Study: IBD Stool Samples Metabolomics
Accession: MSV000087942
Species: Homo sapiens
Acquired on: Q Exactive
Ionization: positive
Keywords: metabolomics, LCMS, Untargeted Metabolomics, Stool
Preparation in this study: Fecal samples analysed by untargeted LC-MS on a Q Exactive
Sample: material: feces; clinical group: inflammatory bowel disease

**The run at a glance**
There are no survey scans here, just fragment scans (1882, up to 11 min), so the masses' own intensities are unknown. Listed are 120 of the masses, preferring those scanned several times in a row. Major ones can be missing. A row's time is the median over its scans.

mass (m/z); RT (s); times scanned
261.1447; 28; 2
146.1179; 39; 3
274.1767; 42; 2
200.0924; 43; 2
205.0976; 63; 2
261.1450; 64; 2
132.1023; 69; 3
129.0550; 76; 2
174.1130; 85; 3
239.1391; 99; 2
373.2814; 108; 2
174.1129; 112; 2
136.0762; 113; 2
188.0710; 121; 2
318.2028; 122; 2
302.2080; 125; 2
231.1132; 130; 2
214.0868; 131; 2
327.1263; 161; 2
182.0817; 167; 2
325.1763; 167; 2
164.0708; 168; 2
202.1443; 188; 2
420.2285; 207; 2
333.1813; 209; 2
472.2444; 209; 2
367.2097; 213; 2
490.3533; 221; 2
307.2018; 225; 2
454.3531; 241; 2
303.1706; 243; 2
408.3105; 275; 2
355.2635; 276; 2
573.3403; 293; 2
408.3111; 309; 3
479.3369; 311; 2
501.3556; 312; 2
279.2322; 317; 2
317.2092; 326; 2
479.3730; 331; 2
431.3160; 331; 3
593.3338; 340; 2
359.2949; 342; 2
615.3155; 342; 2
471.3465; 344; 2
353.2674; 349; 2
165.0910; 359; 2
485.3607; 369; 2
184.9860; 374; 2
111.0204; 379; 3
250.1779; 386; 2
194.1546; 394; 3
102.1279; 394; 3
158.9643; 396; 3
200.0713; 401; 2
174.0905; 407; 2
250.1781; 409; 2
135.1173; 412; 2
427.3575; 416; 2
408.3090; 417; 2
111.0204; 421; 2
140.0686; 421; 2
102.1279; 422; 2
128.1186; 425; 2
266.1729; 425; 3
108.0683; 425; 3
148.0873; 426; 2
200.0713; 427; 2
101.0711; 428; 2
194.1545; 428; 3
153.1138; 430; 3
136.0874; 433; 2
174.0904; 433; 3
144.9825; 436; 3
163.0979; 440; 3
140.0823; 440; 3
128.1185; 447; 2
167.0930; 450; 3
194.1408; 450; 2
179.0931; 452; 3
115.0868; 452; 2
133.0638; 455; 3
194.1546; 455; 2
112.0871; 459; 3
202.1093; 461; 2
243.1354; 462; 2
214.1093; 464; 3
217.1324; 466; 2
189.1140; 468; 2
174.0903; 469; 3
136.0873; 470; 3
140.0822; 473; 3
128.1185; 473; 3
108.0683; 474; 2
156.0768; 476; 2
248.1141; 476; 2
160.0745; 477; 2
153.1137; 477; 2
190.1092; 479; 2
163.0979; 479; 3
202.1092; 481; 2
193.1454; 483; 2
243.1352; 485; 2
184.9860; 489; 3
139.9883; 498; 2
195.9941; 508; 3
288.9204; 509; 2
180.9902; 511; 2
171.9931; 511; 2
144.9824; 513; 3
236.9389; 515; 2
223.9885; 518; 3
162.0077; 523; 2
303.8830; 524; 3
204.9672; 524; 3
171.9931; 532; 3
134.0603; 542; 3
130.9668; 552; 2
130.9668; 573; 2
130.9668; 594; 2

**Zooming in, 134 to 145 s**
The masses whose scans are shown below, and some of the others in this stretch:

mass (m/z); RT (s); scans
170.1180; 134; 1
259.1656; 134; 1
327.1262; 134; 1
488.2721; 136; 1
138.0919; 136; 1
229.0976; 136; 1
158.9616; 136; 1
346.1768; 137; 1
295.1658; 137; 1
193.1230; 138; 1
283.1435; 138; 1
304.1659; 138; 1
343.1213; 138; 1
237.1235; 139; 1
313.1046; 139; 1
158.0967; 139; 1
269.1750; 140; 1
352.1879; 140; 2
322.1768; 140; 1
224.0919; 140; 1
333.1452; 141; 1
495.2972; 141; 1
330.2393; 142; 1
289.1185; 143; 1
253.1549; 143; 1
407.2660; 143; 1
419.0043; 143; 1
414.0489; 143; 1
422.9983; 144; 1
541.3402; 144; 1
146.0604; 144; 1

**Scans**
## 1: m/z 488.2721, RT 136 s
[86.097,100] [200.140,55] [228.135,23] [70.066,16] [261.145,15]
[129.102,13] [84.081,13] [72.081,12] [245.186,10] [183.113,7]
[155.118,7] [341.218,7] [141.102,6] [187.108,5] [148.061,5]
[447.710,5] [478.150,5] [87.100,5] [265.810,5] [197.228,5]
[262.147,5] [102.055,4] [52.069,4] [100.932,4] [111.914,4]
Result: Ion C21H38N5O8+, likely [M+H]+ of C21H37N5O8; structure open. A better scan would help confirm this.
Peak formulas, by exact mass:
70.066 C4H8N+
72.081 C4H10N+
84.081 C5H10N+
86.097 C5H12N+
102.055 C4H8NO2+
129.102 C6H13N2O+
141.102 C7H13N2O+
148.061 C5H10NO4+
155.118 C8H15N2O+
183.113 C9H15N2O2+
187.108 C8H15N2O3+
200.140 C9H18N3O2+
228.135 C10H18N3O3+
245.186 C12H25N2O3+
261.145 C11H21N2O5+

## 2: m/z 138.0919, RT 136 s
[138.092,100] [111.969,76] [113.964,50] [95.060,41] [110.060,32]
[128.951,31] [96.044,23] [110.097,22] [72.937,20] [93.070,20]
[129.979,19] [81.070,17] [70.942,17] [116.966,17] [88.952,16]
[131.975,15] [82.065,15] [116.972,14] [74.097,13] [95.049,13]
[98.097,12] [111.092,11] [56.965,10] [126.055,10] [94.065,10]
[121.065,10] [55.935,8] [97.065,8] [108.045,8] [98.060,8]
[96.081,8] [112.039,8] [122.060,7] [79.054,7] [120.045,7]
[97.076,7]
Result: Mass differences fit CO to 110.097, C2H4 to 110.060, C3H6 to 96.044, CH3NO to 93.070. Low-mass fragments fit 122.060 C7H8NO+, 121.065 C8H9O+, 110.097 C7H12N+, 110.060 C6H8NO+, 108.045 C6H6NO+, 98.097 C6H12N+, 98.060 C5H8NO+, 97.076 C5H9N2+, 97.065 C6H9O+, 96.081 C6H10N+, 96.044 C5H6NO+, 95.060 C5H7N2+, 95.049 C6H7O+, 94.065 C6H8N+, 93.070 C7H9+, 82.065 C5H8N+, 81.070 C6H9+, 79.054 C6H7+, 74.097 C4H12N+.

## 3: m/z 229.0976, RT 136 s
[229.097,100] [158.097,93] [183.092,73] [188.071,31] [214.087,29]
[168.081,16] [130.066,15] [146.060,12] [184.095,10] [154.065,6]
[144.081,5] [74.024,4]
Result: Ion formula C13H13N2O2+; adduct and structure open.
Peak formulas, by exact mass:
74.024 C2H4NO2+
130.066 C9H8N+
144.081 C10H10N+
146.060 C9H8NO+
154.065 C11H8N+
158.097 C11H12N+
168.081 C12H10N+
183.092 C12H11N2+
188.071 C11H10NO2+
229.097 C13H13N2O2+ precursor

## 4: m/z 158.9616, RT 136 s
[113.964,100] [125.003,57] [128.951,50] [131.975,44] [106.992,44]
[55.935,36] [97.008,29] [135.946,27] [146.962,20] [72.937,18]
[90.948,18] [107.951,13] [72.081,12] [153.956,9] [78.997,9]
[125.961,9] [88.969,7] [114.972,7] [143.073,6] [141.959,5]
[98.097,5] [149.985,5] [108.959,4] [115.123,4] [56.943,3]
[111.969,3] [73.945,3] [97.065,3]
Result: Reads as salt cluster ion.

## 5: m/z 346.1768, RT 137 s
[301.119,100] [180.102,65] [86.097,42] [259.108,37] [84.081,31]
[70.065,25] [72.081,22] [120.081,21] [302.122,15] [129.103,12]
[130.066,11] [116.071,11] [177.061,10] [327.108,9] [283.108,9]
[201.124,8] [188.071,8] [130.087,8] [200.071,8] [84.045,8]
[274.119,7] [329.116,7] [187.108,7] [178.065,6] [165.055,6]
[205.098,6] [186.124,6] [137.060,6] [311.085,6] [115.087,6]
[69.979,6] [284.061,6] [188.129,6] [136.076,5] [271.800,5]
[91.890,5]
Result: Best ion formula, uncertain: C18H24N3O4+.
Peak formulas, by exact mass:
70.065 C4H8N+
72.081 C4H10N+
84.045 C4H6NO+
84.081 C5H10N+
86.097 C5H12N+
115.087 C5H11N2O+
116.071 C5H10NO2+
120.081 C8H10N+
129.103 C6H13N2O+
130.066 C9H8N+
130.087 C6H12NO2+
136.076 C8H10NO+
137.060 C8H9O2+
165.055 C9H9O3+
178.065 C13H8N+
180.102 C10H14NO2+
186.124 C8H16N3O2+
187.108 C8H15N2O3+
188.071 C11H10NO2+
188.129 C9H18NO3+
200.071 C12H10NO2+
201.124 C9H17N2O3+
205.098 C11H13N2O2+
259.108 C14H15N2O3+
274.119 C14H16N3O3+
283.108 C16H15N2O3+
301.119 C16H17N2O4+

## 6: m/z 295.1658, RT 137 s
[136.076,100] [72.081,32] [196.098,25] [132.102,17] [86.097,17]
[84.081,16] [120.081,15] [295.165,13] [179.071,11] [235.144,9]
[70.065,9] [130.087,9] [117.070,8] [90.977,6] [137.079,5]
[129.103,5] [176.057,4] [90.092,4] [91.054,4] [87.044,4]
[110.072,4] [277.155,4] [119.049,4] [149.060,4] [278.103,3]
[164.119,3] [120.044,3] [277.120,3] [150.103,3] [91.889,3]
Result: Ion C15H23N2O4+, likely [M+H]+ of C15H22N2O4; structure open. Class: Carboxylic acids and derivatives.
Peak formulas, by exact mass:
70.065 C4H8N+
72.081 C4H10N+
84.081 C5H10N+
86.097 C5H12N+
117.070 C9H9+
120.081 C8H10N+
129.103 C6H13N2O+
130.087 C6H12NO2+
132.102 C6H14NO2+
136.076 C8H10NO+
179.071 C10H11O3+
196.098 C10H14NO3+
235.144 C13H19N2O2+
295.165 C15H23N2O4+ precursor

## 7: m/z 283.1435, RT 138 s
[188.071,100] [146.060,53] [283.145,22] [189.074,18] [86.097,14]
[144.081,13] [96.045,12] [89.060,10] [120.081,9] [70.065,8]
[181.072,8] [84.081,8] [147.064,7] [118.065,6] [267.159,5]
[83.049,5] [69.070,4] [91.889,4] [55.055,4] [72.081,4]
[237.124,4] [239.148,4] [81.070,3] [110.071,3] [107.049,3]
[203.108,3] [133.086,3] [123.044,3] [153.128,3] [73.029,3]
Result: Low-mass fragments fit 144.081 C10H10N+, 120.081 C8H10N+, 118.065 C8H8N+, 96.045 C5H6NO+, 89.060 C4H9O2+, 86.097 C5H12N+, 84.081 C5H10N+, 70.065 C4H8N+. Formula candidates: C17H19N2O2+ 0.12.

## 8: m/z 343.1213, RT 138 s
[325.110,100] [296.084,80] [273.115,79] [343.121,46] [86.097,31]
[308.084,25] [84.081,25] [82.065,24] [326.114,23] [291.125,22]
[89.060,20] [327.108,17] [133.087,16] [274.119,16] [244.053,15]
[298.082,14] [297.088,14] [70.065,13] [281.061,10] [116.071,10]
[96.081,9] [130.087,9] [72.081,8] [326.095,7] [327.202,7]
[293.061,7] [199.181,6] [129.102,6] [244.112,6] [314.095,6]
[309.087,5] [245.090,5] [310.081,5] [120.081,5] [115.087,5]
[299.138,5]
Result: Ion C19H20ClN2O2+, likely [M+H]+ of C19H19ClN2O2; structure open. Class: Benzazepines.
Peak formulas, by exact mass:
70.065 C4H8N+
72.081 C4H10N+
82.065 C5H8N+
84.081 C5H10N+
86.097 C5H12N+
96.081 C6H10N+
115.087 C5H11N2O+
116.071 C5H10NO2+
120.081 C8H10N+
129.102 C6H13N2O+
130.087 C6H12NO2+
244.053 C14H11ClNO+
244.112 C18H14N+
273.115 C16H18ClN2+
281.061 C17H12ClNO+•
291.125 C19H17NO2+•
296.084 C18H15ClNO+
308.084 C19H15ClNO+
314.095 C18H17ClNO2+
325.110 C19H18ClN2O+
326.095 C19H17ClNO2+
343.121 C19H20ClN2O2+ precursor

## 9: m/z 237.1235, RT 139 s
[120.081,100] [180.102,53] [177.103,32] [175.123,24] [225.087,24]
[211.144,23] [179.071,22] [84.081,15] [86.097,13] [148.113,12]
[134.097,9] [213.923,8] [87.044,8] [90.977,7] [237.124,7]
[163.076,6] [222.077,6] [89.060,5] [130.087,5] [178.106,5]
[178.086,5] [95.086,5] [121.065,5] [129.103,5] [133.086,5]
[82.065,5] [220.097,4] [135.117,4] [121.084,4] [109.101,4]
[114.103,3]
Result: [M+H]+ of C12H16N2O3; probably methyl (2S)-2-[(2-aminoacetyl)amino]-3-phenylpropanoate, COC(=O)C(Cc1ccccc1)NC(=O)CN or a near isomer. Class: Carboxylic acids and derivatives.
Peak formulas, by exact mass:
82.065 C5H8N+
84.081 C5H10N+
86.097 C5H12N+
87.044 C4H7O2+
95.086 C7H11+
120.081 C8H10N+
121.065 C8H9O+
129.103 C6H13N2O+
130.087 C6H12NO2+
134.097 C9H12N+
135.117 C10H15+
148.113 C10H14N+
163.076 C10H11O2+
175.123 C11H15N2+
177.103 C10H13N2O+
178.086 C10H12NO2+
179.071 C10H11O3+
180.102 C10H14NO2+
220.097 C12H14NO3+
237.124 C12H17N2O3+ precursor

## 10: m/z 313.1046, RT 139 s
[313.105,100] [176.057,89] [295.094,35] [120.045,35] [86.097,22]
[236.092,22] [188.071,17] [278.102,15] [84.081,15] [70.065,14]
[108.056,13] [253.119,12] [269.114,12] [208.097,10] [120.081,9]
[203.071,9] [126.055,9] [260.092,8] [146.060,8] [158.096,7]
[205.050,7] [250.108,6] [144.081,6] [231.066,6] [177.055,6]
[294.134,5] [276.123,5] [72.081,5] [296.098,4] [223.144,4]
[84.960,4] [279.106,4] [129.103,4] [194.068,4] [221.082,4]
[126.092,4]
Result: Pteroic acid, Nc1nc(O)c2nc(CNc3ccc(C(=O)O)cc3)cnc2n1; C14H12N6O3, [M+H]+. No standard was run. Class: Pteridines and derivatives.
Peak formulas, by exact mass:
70.065 C4H8N+
108.056 C5H6N3+
120.045 C7H6NO+
120.081 C8H10N+
126.055 C6H8NO2+
144.081 C10H10N+
146.060 C9H8NO+
158.096 C11H12N+
176.057 C7H6N5O+ (*Cc1cnc2nc(N)nc(O)c2n1)
177.055 C10H9O3+
188.071 C11H10NO2+
194.068 C7H8N5O2+
221.082 C13H9N4+
269.114 C13H13N6O+
295.094 C14H11N6O2+
313.105 C14H13N6O3+ precursor
Possible structures for C14H12N6O3 [M+H]+ (probability):
Pteroic acid, Nc1nc(O)c2nc(CNc3ccc(C(=O)O)cc3)cnc2n1 (0.95)
not listed (0.05)

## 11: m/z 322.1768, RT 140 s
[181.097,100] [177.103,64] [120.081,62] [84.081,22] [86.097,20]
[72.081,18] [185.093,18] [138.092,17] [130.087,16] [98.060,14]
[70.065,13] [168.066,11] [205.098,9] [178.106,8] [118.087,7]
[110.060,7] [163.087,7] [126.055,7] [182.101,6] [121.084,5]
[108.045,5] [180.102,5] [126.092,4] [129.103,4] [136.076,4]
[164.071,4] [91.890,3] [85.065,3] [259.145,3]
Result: Ion C16H24N3O4+, likely [M+H]+ of C16H23N3O4; structure open.
Peak formulas, by exact mass:
70.065 C4H8N+
72.081 C4H10N+
84.081 C5H10N+
86.097 C5H12N+
98.060 C5H8NO+
108.045 C6H6NO+
110.060 C6H8NO+
118.087 C5H12NO2+
120.081 C8H10N+
126.055 C6H8NO2+
126.092 C7H12NO+
129.103 C6H13N2O+
130.087 C6H12NO2+
136.076 C8H10NO+
138.092 C8H12NO+
163.087 C9H11N2O+
168.066 C8H10NO3+
177.103 C10H13N2O+
180.102 C10H14NO2+
181.097 C9H13N2O2+
185.093 C8H13N2O3+
205.098 C11H13N2O2+
Possible structures for C16H23N3O4 [M+H]+ (probability):
Gly-Phe-Val, CC(C)C(NC(=O)C(Cc1ccccc1)NC(=O)CN)C(=O)O (0.24)
not listed (0.76)

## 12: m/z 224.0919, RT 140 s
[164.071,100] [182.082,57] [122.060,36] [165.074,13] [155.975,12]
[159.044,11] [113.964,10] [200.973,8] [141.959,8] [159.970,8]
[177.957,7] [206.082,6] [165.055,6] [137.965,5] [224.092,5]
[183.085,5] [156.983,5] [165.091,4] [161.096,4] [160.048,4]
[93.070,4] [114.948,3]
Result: Ion C11H14NO4+, likely [M+H]+ of C11H13NO4; structure open. Class: Phenylpropanoic acids.
Peak formulas, by exact mass:
122.060 C7H8NO+
159.044 C10H7O2+
164.071 C9H10NO2+
165.055 C9H9O3+
165.091 C10H13O2+
182.082 C9H12NO3+
206.082 C11H12NO3+
224.092 C11H14NO4+ precursor
Possible structures for C11H13NO4 [M+H]+ (probability):
3-(3-acetamido-4-hydroxyphenyl)propanoic acid, CC(=O)Nc1cc(CCC(=O)O)ccc1O (0.26)
not listed (0.74)

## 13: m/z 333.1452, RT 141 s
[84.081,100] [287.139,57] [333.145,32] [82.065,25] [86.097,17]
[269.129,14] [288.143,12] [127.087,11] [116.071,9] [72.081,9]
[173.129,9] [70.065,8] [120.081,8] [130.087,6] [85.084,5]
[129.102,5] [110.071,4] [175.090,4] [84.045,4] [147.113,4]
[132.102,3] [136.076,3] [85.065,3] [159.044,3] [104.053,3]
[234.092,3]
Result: Mass differences fit CH2O2 to 287.139, CH2O2 + H2O to 269.129. Formula candidates: C17H21N2O5+ 0.89. The first would be C17H20N2O5 as [M+H]+. If C17H21N2O5+: fragments: 287.139 C16H19N2O3+, 269.129 C16H17N2O2+, 130.087 C6H12NO2+, 129.102 C6H13N2O+, 127.087 C6H11N2O+, 120.081 C8H10N+, 116.071 C5H10NO2+, 86.097 C5H12N+, 84.081 C5H10N+, 82.065 C5H8N+, 72.081 C4H10N+, 70.065 C4H8N+.

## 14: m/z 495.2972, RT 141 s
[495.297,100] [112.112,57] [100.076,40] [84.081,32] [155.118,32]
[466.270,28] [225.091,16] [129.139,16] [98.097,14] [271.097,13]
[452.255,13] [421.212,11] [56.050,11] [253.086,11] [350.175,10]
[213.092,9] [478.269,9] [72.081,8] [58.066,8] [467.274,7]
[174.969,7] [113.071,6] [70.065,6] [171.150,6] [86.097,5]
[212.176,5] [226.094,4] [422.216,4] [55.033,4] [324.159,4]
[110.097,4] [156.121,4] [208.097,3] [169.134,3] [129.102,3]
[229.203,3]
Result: Ion C28H39N4O4+, likely [M+H]+ of C28H38N4O4; structure open. Class: Macrolactams.
Peak formulas, by exact mass:
56.050 C3H6N+
58.066 C3H8N+
70.065 C4H8N+
72.081 C4H10N+
84.081 C5H10N+
86.097 C5H12N+
98.097 C6H12N+
100.076 C5H10NO+
110.097 C7H12N+
112.112 C7H14N+
113.071 C5H9N2O+
129.102 C6H13N2O+
129.139 C7H17N2+
155.118 C8H15N2O+
169.134 C9H17N2O+
171.150 C9H19N2O+
208.097 C11H14NO3+
212.176 C11H22N3O+
213.092 C14H13O2+
225.091 C15H13O2+
229.203 C11H25N4O+
253.086 C16H13O3+
271.097 C16H15O4+
324.159 C20H22NO3+
350.175 C22H24NO3+
421.212 C25H29N2O4+
452.255 C26H34N3O4+
466.270 C27H36N3O4+
495.297 C28H39N4O4+ precursor
Possible structures for C28H38N4O4 [M+H]+ (probability):
O=C1CC2NCCCNCCCCN(CCCN1)C(=O)CCc1ccc(O)c(c1)Oc1ccc2cc1 (in silico) (0.17)
O=C1CC2NCCCNCCCCN(CCCN1)C(=O)C(Cc1ccc(O)cc1)c1cc2ccc1O (in silico) (0.03)
not listed (0.80)

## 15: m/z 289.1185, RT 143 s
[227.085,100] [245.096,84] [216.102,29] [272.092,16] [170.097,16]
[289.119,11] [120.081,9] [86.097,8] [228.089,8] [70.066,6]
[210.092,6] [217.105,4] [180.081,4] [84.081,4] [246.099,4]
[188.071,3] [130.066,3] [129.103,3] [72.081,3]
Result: Ion C15H17N2O4+, likely [M+H]+ of C15H16N2O4; structure open. Much of the strong signal is not assigned to this ion.

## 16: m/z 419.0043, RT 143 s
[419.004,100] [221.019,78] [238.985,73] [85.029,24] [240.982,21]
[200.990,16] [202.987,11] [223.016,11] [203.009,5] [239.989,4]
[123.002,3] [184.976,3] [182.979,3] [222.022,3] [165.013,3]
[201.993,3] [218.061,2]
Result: C12H19Cl3O8, [M+Na]+: Sucralose or an isomer (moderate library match). OCC1OC(OC2(CCl)OC(CCl)C(O)C2O)C(O)C(O)C1Cl. Belongs to Organic oxygen compounds > Organooxygen compounds.
Peak formulas, by exact mass:
85.029 C4H5O2+
203.009 C6H9ClNaO4+
221.019 C6H11ClNaO5+
238.985 C6H10Cl2NaO4+
419.004 C12H19Cl3NaO8+ precursor

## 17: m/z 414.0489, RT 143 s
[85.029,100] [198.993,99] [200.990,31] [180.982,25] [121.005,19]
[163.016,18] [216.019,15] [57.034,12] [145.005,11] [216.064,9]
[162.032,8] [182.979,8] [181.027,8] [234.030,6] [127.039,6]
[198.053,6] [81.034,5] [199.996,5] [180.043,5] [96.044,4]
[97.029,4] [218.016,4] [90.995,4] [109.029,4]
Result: Comes out with scan 16, and together they fit one molecule, C12H19Cl3O8, as [M+Na]+ there and [M+NH4]+ here. [M+NH4]+ of C12H19Cl3O8; probably Sucralose, OCC1OC(OC2(CCl)OC(CCl)C(O)C2O)C(O)C(O)C1Cl or a near isomer. Class: Organooxygen compounds.
Peak formulas, by exact mass:
57.034 C3H5O+
81.034 C5H5O+
85.029 C4H5O2+
97.029 C5H5O2+
121.005 C4H6ClO2+
127.039 C6H7O3+
145.005 C6H6ClO2+
162.032 C6H9ClNO2+
163.016 C6H8ClO3+
180.043 C6H11ClNO3+
180.982 C6H7Cl2O2+
181.027 C6H10ClO4+
198.053 C6H13ClNO4+
198.993 C6H9Cl2O3+
216.019 C6H12Cl2NO3+
216.064 C6H15ClNO5+
234.030 C6H14Cl2NO4+
Possible structures for C12H19Cl3O8 [M+NH4]+ (probability):
Sucralose, OCC1OC(OC2(CCl)OC(CCl)C(O)C2O)C(O)C(O)C1Cl (0.46)
OCC1OC(CCl)(OC2OC(CCl)C(Cl)C(O)C2O)C(O)C1O (0.08)
OC1C(CCl)OC(OC2(CCl)OC(CCl)C(O)C2O)C(O)C1O (0.06)
OCC1(OC2OC(CCl)C(Cl)C(O)C2O)OC(CCl)C(O)C1O (0.05)
not listed (0.35)

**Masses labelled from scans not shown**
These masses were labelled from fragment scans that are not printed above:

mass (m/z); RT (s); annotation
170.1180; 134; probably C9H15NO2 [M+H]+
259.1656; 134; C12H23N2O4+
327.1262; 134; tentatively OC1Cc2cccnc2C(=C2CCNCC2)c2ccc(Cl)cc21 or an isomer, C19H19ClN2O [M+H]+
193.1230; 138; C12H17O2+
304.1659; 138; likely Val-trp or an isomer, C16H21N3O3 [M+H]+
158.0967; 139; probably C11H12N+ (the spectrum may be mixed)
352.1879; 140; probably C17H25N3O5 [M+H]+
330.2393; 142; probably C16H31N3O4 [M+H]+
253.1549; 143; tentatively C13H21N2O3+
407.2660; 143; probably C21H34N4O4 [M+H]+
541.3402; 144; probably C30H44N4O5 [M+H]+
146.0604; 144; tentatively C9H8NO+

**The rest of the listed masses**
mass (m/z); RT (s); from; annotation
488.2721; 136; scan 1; probably C21H37N5O8 [M+H]+
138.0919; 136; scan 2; unknown
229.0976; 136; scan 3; C13H13N2O2+
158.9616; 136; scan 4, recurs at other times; probably a salt cluster ion (perhaps background, or a peak's tail)
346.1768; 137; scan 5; tentatively C18H24N3O4+
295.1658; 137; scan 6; probably C15H22N2O4 [M+H]+
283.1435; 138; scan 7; unknown
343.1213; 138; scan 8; probably C19H19ClN2O2 [M+H]+
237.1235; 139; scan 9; likely methyl (2S)-2-[(2-aminoacetyl)amino]-3-phenylpropanoate or an isomer, C12H16N2O3 [M+H]+
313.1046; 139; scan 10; Pteroic acid, C14H12N6O3 [M+H]+
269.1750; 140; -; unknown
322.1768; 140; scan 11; probably C16H23N3O4 [M+H]+
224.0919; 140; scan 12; probably C11H13NO4 [M+H]+
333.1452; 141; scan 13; unknown
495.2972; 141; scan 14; probably C28H38N4O4 [M+H]+
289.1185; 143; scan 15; probably C15H16N2O4 [M+H]+ (the spectrum may be mixed)
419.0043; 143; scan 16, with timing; probably [M+Na]+ of the molecule that gives 414.0489 (likely Sucralose or an isomer)
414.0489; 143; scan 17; likely Sucralose or an isomer, C12H19Cl3O8 [M+NH4]+
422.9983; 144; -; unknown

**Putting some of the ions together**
- At 143 s, 2 masses probably come from one molecule, likely Sucralose or an isomer (C12H19Cl3O8): 414.0489 [M+NH4]+ and 419.0043 [M+Na]+.